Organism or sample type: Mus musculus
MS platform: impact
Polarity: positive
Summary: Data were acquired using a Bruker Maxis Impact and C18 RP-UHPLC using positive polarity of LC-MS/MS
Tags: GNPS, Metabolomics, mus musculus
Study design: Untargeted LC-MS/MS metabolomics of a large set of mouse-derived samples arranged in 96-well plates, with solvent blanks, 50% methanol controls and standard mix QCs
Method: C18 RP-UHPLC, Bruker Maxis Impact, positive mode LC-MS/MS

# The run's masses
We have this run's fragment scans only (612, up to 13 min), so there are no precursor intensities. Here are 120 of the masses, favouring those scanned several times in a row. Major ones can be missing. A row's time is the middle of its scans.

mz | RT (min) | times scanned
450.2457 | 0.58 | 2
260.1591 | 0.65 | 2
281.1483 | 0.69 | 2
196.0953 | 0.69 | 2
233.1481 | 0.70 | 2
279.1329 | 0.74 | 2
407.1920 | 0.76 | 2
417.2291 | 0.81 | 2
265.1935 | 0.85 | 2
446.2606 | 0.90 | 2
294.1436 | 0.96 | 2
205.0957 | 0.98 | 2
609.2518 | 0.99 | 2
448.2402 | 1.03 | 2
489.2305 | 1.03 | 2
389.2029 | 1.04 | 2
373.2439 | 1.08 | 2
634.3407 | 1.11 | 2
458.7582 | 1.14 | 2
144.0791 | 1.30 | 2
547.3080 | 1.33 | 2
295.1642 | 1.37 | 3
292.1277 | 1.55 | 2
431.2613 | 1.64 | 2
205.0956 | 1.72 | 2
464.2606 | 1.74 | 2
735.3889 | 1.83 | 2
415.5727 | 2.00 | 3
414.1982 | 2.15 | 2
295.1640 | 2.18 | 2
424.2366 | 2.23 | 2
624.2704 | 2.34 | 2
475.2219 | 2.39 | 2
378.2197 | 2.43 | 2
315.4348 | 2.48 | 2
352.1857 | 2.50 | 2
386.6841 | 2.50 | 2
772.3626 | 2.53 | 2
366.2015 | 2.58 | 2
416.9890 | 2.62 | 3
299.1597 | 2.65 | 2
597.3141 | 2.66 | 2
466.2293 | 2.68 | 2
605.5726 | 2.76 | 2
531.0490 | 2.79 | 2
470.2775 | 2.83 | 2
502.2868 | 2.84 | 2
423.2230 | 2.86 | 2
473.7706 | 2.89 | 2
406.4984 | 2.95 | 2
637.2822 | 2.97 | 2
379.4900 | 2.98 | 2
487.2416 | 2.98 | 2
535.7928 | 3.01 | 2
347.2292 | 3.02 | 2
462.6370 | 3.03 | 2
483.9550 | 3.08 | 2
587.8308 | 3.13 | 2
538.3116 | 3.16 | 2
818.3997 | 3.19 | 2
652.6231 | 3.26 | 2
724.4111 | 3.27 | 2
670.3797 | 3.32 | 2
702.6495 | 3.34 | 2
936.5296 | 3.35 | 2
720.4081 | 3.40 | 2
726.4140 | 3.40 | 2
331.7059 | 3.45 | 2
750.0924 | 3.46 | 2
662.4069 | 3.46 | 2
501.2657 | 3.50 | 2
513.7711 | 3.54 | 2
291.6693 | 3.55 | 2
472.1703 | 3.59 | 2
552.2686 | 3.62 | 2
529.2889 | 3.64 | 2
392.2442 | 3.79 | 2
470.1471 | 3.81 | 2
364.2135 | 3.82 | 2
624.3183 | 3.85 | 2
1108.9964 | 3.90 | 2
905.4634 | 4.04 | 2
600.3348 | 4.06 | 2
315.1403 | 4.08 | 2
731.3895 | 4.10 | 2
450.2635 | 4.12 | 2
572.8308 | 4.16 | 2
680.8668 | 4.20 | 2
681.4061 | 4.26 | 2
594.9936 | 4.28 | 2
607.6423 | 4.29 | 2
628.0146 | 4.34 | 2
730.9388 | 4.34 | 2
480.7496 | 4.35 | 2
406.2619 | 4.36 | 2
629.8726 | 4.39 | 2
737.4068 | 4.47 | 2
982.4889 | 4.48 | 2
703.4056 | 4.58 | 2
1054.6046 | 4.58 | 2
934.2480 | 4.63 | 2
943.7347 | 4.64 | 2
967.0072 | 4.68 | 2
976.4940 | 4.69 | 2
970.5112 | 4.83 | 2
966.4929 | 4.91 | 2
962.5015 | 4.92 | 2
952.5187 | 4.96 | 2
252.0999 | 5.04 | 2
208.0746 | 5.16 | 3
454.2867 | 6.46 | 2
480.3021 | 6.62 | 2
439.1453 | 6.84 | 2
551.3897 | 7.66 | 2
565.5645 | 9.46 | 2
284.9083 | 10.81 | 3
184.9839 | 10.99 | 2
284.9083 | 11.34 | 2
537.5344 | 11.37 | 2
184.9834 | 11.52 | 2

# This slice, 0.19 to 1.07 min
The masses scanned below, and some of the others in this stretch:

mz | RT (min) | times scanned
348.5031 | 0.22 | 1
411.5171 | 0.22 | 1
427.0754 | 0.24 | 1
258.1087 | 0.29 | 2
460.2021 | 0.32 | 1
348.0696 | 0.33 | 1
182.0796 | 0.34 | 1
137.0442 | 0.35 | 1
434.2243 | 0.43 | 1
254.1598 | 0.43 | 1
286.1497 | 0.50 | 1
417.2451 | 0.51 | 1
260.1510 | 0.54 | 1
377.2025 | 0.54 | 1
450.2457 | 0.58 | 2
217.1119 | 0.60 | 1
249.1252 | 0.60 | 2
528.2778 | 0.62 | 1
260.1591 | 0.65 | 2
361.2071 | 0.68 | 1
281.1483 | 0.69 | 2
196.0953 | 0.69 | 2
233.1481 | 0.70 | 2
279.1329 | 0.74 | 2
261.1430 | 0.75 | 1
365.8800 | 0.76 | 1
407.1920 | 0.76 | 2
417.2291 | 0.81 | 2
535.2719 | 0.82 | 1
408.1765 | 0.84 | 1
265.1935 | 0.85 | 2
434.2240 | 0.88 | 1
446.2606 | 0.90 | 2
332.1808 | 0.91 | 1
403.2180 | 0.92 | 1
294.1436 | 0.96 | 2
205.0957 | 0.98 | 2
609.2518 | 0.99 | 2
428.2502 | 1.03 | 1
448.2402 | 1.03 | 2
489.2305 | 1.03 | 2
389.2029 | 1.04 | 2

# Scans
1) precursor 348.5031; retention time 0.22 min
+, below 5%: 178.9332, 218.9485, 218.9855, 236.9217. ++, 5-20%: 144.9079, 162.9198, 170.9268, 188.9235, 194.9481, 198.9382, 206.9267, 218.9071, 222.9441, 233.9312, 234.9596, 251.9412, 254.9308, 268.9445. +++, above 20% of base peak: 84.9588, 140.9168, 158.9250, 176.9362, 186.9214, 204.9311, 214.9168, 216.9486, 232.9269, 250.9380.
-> Reads as inorganic or metal-containing ion.

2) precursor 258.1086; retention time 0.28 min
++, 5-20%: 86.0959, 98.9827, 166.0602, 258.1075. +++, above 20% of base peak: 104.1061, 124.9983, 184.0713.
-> Putatively Glycero-3-phosphocholine (C8H20NO6P, [M+H]+): C[N+](C)(C)CCOP(=O)([O-])OCC(O)CO No standard was run, so an isomer is possible.
Peaks:
  86.0959 C5H12N+
  98.9827 H4O4P+
  104.1061 C5H14NO+ choline
  124.9983 C2H6O4P+
  166.0602 C5H13NO3P+ from *P(=O)([O-])OCC[N+](C)(C)C
  184.0713 C5H15NO4P+ phosphocholine head group
  258.1075 precursor

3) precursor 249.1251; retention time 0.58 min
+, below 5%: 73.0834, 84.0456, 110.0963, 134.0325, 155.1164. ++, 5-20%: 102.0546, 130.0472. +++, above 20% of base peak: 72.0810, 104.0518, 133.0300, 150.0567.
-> C10H20N2O3S, [M+H]+: CSCCC(NC(=O)C(N)C(C)C)C(=O)O or an isomer (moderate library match).
Peaks:
  72.0810 C4H10N+
  102.0546 C4H8NO2+
  104.0518 C4H10NS+
  130.0472 C5H8NO3+
  133.0300 C5H9O2S+
  150.0567 C5H12NO2S+ (loss of C5H9NO)
  155.1164 C8H15N2O+ (loss of C2H6O2S)

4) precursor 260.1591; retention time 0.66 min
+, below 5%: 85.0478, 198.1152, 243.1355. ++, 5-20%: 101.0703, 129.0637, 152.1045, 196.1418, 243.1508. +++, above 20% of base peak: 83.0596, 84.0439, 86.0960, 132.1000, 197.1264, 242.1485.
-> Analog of gamma-Glutamylleucine (CC(C)CC(NC(=O)CCC(N)C(=O)O)C(=O)O); mass difference -0.9840, +HN -O. Ion C11H22N3O4+, neutral C11H21N3O4. The scaffold is a hypothesis.
Peaks:
  83.0596 C4H7N2+
  84.0439 C4H6NO+
  86.0960 C5H12N+
  101.0703 C4H9N2O+
  129.0637 C5H9N2O2+
  132.1000 C6H14NO2+
  152.1045 C9H14NO+
  197.1264 C10H17N2O2+ (loss of CH5NO2)
  242.1485 C11H20N3O3+ (loss of H2O)

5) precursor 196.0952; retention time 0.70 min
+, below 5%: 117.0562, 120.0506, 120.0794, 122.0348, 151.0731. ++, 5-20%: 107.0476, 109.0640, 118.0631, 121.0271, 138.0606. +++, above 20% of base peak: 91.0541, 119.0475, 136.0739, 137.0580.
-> Level 2: Tyrosine methyl ester | C10H13NO3 | [M+H]+ | COC(=O)C(N)Cc1ccc(O)cc1.
Peaks:
  91.0541 C7H7+ benzyl/tropylium
  107.0476 C7H7O+ hydroxybenzyl
  109.0640 C7H9O+ from *Cc1ccc(O)cc1
  118.0631 C8H8N+ (loss of C2H6O3)
  119.0475 C8H7O+ (loss of C2H7NO2)
  121.0271 C7H5O2+ (loss of C3H9NO)
  137.0580 C8H9O2+ (loss of C2H5NO)
  151.0731 C9H11O2+ (loss of CH3NO)

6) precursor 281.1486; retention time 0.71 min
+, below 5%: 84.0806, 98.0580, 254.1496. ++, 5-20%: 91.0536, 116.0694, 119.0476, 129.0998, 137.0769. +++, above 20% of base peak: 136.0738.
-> Formula C14H20N2O4, ion [M+H]+. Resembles Tyrosyl-Valine (CC(C)C(NC(=O)C(N)Cc1ccc(O)cc1)C(=O)O) but not peak for peak; possibly an isomer.
Peaks:
  91.0536 C7H7+
  116.0694 C5H10NO2+
  119.0476 C8H7O+

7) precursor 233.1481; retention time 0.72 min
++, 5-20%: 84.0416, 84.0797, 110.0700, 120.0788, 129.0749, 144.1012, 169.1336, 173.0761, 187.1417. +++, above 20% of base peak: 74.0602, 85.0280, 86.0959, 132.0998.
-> Tentative: Threonylleucine (C10H20N2O4, [M+H]+), CC(C)CC(NC(=O)C(N)C(C)O)C(=O)O, or a close isomer. The spectrum does not separate it from Thr-Ile (CCC(C)C(NC(=O)C(N)C(C)O)C(=O)O).
Peaks:
  74.0602 C3H8NO+
  84.0797 C5H10N+
  85.0280 C4H5O2+
  86.0959 C5H12N+
  132.0998 C6H14NO2+
  187.1417 C9H19N2O2+ (loss of CH2O2)

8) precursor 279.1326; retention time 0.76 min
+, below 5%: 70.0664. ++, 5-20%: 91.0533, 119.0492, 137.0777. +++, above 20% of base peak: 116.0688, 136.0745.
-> [M+H]+ of tyrosyl-proline (C14H18N2O4); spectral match. NC(Cc1ccc(O)cc1)C(=O)N1CCCC1C(=O)O.
Peaks:
  91.0533 C7H7+ benzyl/tropylium
  116.0688 C5H10NO2+ from *N1CCCC1C(=O)O
  119.0492 C8H7O+

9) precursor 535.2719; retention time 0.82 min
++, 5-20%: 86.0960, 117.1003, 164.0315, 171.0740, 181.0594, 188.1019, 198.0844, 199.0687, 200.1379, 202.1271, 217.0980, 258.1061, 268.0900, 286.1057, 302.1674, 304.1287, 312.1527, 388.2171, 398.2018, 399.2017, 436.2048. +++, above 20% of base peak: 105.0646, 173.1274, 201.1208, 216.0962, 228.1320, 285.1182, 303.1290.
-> Tentative formulas, best first: C26H39N4O8+, score 0.16. Fragments with one fitting formula: 117.1003 C5H13N2O+, 86.0960 C5H12N+.

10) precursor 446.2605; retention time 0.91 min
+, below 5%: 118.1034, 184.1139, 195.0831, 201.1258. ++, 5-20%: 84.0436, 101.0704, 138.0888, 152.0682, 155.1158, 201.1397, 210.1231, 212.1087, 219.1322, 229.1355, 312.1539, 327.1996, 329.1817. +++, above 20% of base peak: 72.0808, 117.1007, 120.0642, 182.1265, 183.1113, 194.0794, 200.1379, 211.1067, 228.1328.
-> Ion C19H36N5O7+, likely [M+H]+ of C19H35N5O7; structure open.
Candidates for C19H35N5O7 [M+H]+, with the chance of each:
  CC(C)C(N)C(=O)NC(CCC(N)=O)C(=O)NC(C(=O)NC(C(=O)O)C(C)O)C(C)C (in silico): 19%
  other: 81%
Peaks:
  72.0808 C4H10N+
  84.0436 C4H6NO+
  101.0704 C4H9N2O+
  117.1007 C5H13N2O+
  120.0642 C4H10NO3+
  152.0682 C8H10NO2+
  155.1158 C8H15N2O+
  182.1265 C9H16N3O+
  183.1113 C9H15N2O2+
  194.0794 C10H12NO3+
  200.1379 C9H18N3O2+
  201.1258 C14H17O+
  211.1067 C10H15N2O3+
  219.1322 C9H19N2O4+
  228.1328 C10H18N3O3+
  312.1539 C14H22N3O5+
  327.1996 C15H27N4O4+

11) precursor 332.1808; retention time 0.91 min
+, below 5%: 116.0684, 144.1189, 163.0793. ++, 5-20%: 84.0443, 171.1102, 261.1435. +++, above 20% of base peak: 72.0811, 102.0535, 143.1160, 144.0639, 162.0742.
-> Ion C14H26N3O6+, likely [M+H]+ of C14H25N3O6; structure open.
Peaks:
  72.0811 C4H10N+
  84.0443 C4H6NO+
  102.0535 C4H8NO2+
  116.0684 C5H10NO2+
  143.1160 C7H15N2O+
  144.0639 C6H10NO3+
  162.0742 C6H12NO4+
  171.1102 C8H15N2O2+
  261.1435 C11H21N2O5+ (loss of C3H5NO)

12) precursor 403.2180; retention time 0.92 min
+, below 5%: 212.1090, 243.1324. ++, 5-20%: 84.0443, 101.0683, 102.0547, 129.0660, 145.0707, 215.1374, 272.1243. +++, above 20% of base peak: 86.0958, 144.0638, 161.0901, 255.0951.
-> Ion C17H31N4O7+, likely [M+H]+ of C17H30N4O7; structure open.
Peaks:
  84.0443 C4H6NO+
  86.0958 C5H12N+
  102.0547 C4H8NO2+
  144.0638 C6H10NO3+
  145.0707 C4H9N4O2+
  161.0901 C6H13N2O3+
  215.1374 C10H19N2O3+
  255.0951 C11H15N2O5+
  272.1243 C16H18NO3+

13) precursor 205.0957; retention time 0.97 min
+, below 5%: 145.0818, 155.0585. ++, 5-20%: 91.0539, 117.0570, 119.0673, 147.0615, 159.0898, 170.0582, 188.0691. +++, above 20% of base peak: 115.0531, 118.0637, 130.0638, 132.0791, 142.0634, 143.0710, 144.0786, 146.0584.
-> C11H12N2O2, seen as [M+H]+. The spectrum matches Tryptophan, NC(Cc1c[nH]c2ccccc12)C(=O)O (MSI level 2).
Peaks:
  91.0539 C7H7+
  115.0531 C9H7+ (loss of C2H6N2O2)
  118.0637 C8H8N+ from *c1c[nH]c2ccccc12
  130.0638 C9H8N+ indolylmethyl (quinolinium)
  132.0791 C9H10N+ from *Cc1c[nH]c2ccccc12
  142.0634 C10H8N+ (loss of CH5NO2)
  144.0786 C10H10N+ (loss of CH3NO2)
  146.0584 C9H8NO+ (loss of C2H5NO)
  159.0898 C10H11N2+ tryptophan immonium
  170.0582 C11H8NO+ (loss of H2O + NH3)
  188.0691 C11H10NO2+ (loss of NH3)

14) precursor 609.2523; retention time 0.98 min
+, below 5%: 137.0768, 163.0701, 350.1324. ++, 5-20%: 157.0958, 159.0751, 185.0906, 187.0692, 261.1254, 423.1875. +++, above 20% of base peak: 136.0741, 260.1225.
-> Ion C26H37N6O11+, likely [M+H]+ of C26H36N6O11; structure open.
Peaks:
  157.0958 C7H13N2O2+
  159.0751 C6H11N2O3+
  185.0906 C8H13N2O3+
  260.1225 C10H18N3O5+
  423.1875 C24H27N2O5+

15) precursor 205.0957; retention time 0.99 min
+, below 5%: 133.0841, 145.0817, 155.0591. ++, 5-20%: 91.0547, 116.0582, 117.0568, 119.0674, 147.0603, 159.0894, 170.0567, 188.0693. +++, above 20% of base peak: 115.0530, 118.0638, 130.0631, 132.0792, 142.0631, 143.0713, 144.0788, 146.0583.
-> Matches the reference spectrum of Tryptophan. Formula C11H12N2O2, ion [M+H]+, structure NC(Cc1c[nH]c2ccccc12)C(=O)O.
Peaks:
  115.0530 C9H7+ (loss of C2H6N2O2)
  118.0638 C8H8N+ from *c1c[nH]c2ccccc12
  130.0631 C9H8N+ indolylmethyl (quinolinium)
  132.0792 C9H10N+ from *Cc1c[nH]c2ccccc12
  142.0631 C10H8N+ (loss of CH5NO2)
  144.0788 C10H10N+ (loss of CH3NO2)
  146.0583 C9H8NO+ (loss of C2H5NO)
  159.0894 C10H11N2+ tryptophan immonium
  188.0693 C11H10NO2+ (loss of NH3)

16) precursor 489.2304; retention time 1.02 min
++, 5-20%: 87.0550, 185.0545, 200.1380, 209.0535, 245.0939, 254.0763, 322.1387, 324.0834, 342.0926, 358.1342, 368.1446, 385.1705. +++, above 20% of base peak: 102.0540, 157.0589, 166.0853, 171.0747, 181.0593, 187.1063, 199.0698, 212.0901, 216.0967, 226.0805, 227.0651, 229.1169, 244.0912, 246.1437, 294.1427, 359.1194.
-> [M+H]+ of C19H32N6O9; a weak lead is CCC(C)C(NC(=O)C(CC(N)=O)NC(=O)C(CCC(=O)O)NC(=O)C(N)CC(N)=O)C(=O)O or something close to it.
Candidates for C19H32N6O9 [M+H]+, with the chance of each:
  CCC(C)C(NC(=O)C(CC(N)=O)NC(=O)C(CCC(=O)O)NC(=O)C(N)CC(N)=O)C(=O)O: 25%
  CC(C)CC(NC(=O)C(CC(N)=O)NC(=O)C(CCC(=O)O)NC(=O)C(N)CC(N)=O)C(=O)O (in silico): 8%
  other: 67%
Peaks:
  87.0550 C3H7N2O+
  102.0540 C4H8NO2+
  157.0589 C6H9N2O3+
  166.0853 C9H12NO2+
  171.0747 C7H11N2O3+
  181.0593 C8H9N2O3+
  187.1063 C8H15N2O3+
  200.1380 C9H18N3O2+
  216.0967 C8H14N3O4+
  226.0805 C9H12N3O4+
  244.0912 C9H14N3O5+
  294.1427 C14H20N3O4+
  385.1705 C16H25N4O7+

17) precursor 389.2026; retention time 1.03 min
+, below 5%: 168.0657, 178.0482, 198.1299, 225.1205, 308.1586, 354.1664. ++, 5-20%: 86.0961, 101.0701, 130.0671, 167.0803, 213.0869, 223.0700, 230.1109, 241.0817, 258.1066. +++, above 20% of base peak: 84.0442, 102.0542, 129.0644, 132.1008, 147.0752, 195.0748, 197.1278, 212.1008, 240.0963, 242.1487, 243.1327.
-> [M+H]+ of C16H28N4O7; a weak lead is Glu-Gln-Leu, CC(C)CC(NC(=O)C(CCC(N)=O)NC(=O)C(N)CCC(=O)O)C(=O)O or something close to it.
Candidates for C16H28N4O7 [M+H]+, with the chance of each:
  Glu-Gln-Leu, CC(C)CC(NC(=O)C(CCC(N)=O)NC(=O)C(N)CCC(=O)O)C(=O)O: 24%
  Glu-Gln-Ile, CCC(C)C(NC(=O)C(CCC(N)=O)NC(=O)C(N)CCC(=O)O)C(=O)O: 6%
  Gln-Glu-Leu, CC(C)CC(NC(=O)C(CCC(=O)O)NC(=O)C(N)CCC(N)=O)C(=O)O: 3%
  other: 67%
Peaks:
  84.0442 C4H6NO+
  86.0961 C5H12N+
  101.0701 C4H9N2O+
  102.0542 C4H8NO2+
  129.0644 C5H9N2O2+
  132.1008 C6H14NO2+
  147.0752 C5H11N2O3+
  167.0803 C8H11N2O2+
  178.0482 C9H8NO3+
  195.0748 C9H11N2O3+
  197.1278 C10H17N2O2+
  212.1008 C9H14N3O3+
  230.1109 C9H16N3O4+
  240.0963 C10H14N3O4+
  243.1327 C11H19N2O4+
  258.1066 C10H16N3O5+
  308.1586 C15H22N3O4+

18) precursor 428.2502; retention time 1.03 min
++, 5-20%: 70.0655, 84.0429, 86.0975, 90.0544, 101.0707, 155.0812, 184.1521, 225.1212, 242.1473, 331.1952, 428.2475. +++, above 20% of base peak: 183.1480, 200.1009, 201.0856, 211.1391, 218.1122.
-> [M+H]+ of C19H33N5O6; a weak lead is CC(C)CC(NC(=O)C1CCCN1)C(=O)NC(CCC(N)=O)C(=O)NC(C)C(=O)O or something close to it.
Candidates for C19H33N5O6 [M+H]+, with the chance of each:
  CC(C)CC(NC(=O)C1CCCN1)C(=O)NC(CCC(N)=O)C(=O)NC(C)C(=O)O: 32%
  CCC(C)C(NC(=O)C1CCCN1)C(=O)NC(CCC(N)=O)C(=O)NC(C)C(=O)O: 25%
  other: 43%
Peaks:
  70.0655 C4H8N+
  84.0429 C4H6NO+
  90.0544 C3H8NO2+
  101.0707 C4H9N2O+
  155.0812 C7H11N2O2+
  183.1480 C10H19N2O+
  200.1009 C8H14N3O3+
  201.0856 C8H13N2O4+
  211.1391 C6H19N4O4+
  218.1122 C8H16N3O4+
  225.1212 C11H17N2O3+
  242.1473 C11H20N3O3+
  331.1952 C14H27N4O5+ (loss of C5H7NO)
  428.2475 precursor

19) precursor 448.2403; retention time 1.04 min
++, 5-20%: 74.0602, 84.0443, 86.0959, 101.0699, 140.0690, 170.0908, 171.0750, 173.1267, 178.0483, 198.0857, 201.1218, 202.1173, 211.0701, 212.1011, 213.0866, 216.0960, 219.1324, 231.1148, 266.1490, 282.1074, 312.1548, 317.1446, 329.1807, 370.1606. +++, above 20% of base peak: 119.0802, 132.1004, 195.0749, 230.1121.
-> Ion C18H34N5O8+, likely [M+H]+ of C18H33N5O8; structure open.
Candidates for C18H33N5O8 [M+H]+, with the chance of each:
  CC(C)CC(NC(=O)C(CO)NC(=O)C(CCC(N)=O)NC(=O)C(N)C(C)O)C(=O)O (in silico): 15%
  CCC(C)C(NC(=O)C(CO)NC(=O)C(CCC(N)=O)NC(=O)C(N)C(C)O)C(=O)O (in silico): 5%
  other: 80%
Peaks:
  74.0602 C3H8NO+
  84.0443 C4H6NO+
  86.0959 C5H12N+
  101.0699 C4H9N2O+
  119.0802 C4H11N2O2+
  132.1004 C6H14NO2+
  140.0690 C7H10NO2+
  170.0908 C7H12N3O2+
  171.0750 C7H11N2O3+
  173.1267 C8H17N2O2+
  178.0483 C9H8NO3+
  195.0749 C9H11N2O3+
  198.0857 C8H12N3O3+
  201.1218 C9H17N2O3+
  202.1173 C8H16N3O3+
  211.0701 C9H11N2O4+
  212.1011 C9H14N3O3+
  216.0960 C8H14N3O4+
  219.1324 C9H19N2O4+
  230.1121 C9H16N3O4+

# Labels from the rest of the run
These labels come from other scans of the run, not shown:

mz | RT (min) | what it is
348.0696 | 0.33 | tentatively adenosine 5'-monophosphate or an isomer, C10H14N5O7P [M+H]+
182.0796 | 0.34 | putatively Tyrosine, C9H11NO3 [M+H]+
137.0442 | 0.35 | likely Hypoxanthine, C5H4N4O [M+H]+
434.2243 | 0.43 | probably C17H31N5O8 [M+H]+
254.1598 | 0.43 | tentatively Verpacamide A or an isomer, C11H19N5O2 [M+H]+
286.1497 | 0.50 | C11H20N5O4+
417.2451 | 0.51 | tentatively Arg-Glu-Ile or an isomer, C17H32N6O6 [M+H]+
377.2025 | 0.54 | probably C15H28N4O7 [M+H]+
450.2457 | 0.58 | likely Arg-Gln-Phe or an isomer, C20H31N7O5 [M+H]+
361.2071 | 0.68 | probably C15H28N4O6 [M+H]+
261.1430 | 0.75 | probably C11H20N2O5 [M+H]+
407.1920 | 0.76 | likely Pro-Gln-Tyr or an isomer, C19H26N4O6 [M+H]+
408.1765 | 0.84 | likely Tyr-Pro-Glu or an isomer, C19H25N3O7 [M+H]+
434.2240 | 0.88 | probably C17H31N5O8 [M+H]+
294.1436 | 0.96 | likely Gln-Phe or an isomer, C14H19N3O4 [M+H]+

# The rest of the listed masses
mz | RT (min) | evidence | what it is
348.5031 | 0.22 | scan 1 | probably an inorganic or metal-containing ion
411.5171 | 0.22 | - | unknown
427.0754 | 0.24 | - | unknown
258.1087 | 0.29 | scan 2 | putatively Glycero-3-phosphocholine, C8H20NO6P [M+H]+
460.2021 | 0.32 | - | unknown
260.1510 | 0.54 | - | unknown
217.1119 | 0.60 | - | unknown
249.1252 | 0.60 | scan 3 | tentatively CSCCC(NC(=O)C(N)C(C)C)C(=O)O or an isomer, C10H20N2O3S [M+H]+
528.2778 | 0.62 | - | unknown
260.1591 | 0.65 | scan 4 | C11H22N3O4+
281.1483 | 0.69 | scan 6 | tentatively Tyrosyl-Valine or an isomer, C14H20N2O4 [M+H]+
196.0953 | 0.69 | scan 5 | putatively Tyrosine methyl ester, C10H13NO3 [M+H]+
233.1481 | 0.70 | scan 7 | tentatively Threonylleucine or an isomer, C10H20N2O4 [M+H]+
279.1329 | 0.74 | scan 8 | putatively tyrosyl-proline, C14H18N2O4 [M+H]+
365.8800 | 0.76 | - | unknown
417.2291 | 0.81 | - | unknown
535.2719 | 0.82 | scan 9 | unknown
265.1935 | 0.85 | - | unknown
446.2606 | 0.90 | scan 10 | probably C19H35N5O7 [M+H]+
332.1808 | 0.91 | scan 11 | probably C14H25N3O6 [M+H]+
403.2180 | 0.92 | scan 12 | probably C17H30N4O7 [M+H]+
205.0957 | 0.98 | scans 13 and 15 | putatively Tryptophan, C11H12N2O2 [M+H]+
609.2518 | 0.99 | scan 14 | probably C26H36N6O11 [M+H]+
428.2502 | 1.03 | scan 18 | tentatively CC(C)CC(NC(=O)C1CCCN1)C(=O)NC(CCC(N)=O)C(=O)NC(C)C(=O)O or an isomer, C19H33N5O6 [M+H]+
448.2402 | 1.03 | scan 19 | probably C18H33N5O8 [M+H]+
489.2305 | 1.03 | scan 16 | tentatively CCC(C)C(NC(=O)C(CC(N)=O)NC(=O)C(CCC(=O)O)NC(=O)C(N)CC(N)=O)C(=O)O or an isomer, C19H32N6O9 [M+H]+
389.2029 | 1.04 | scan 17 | tentatively Glu-Gln-Leu or an isomer, C16H28N4O7 [M+H]+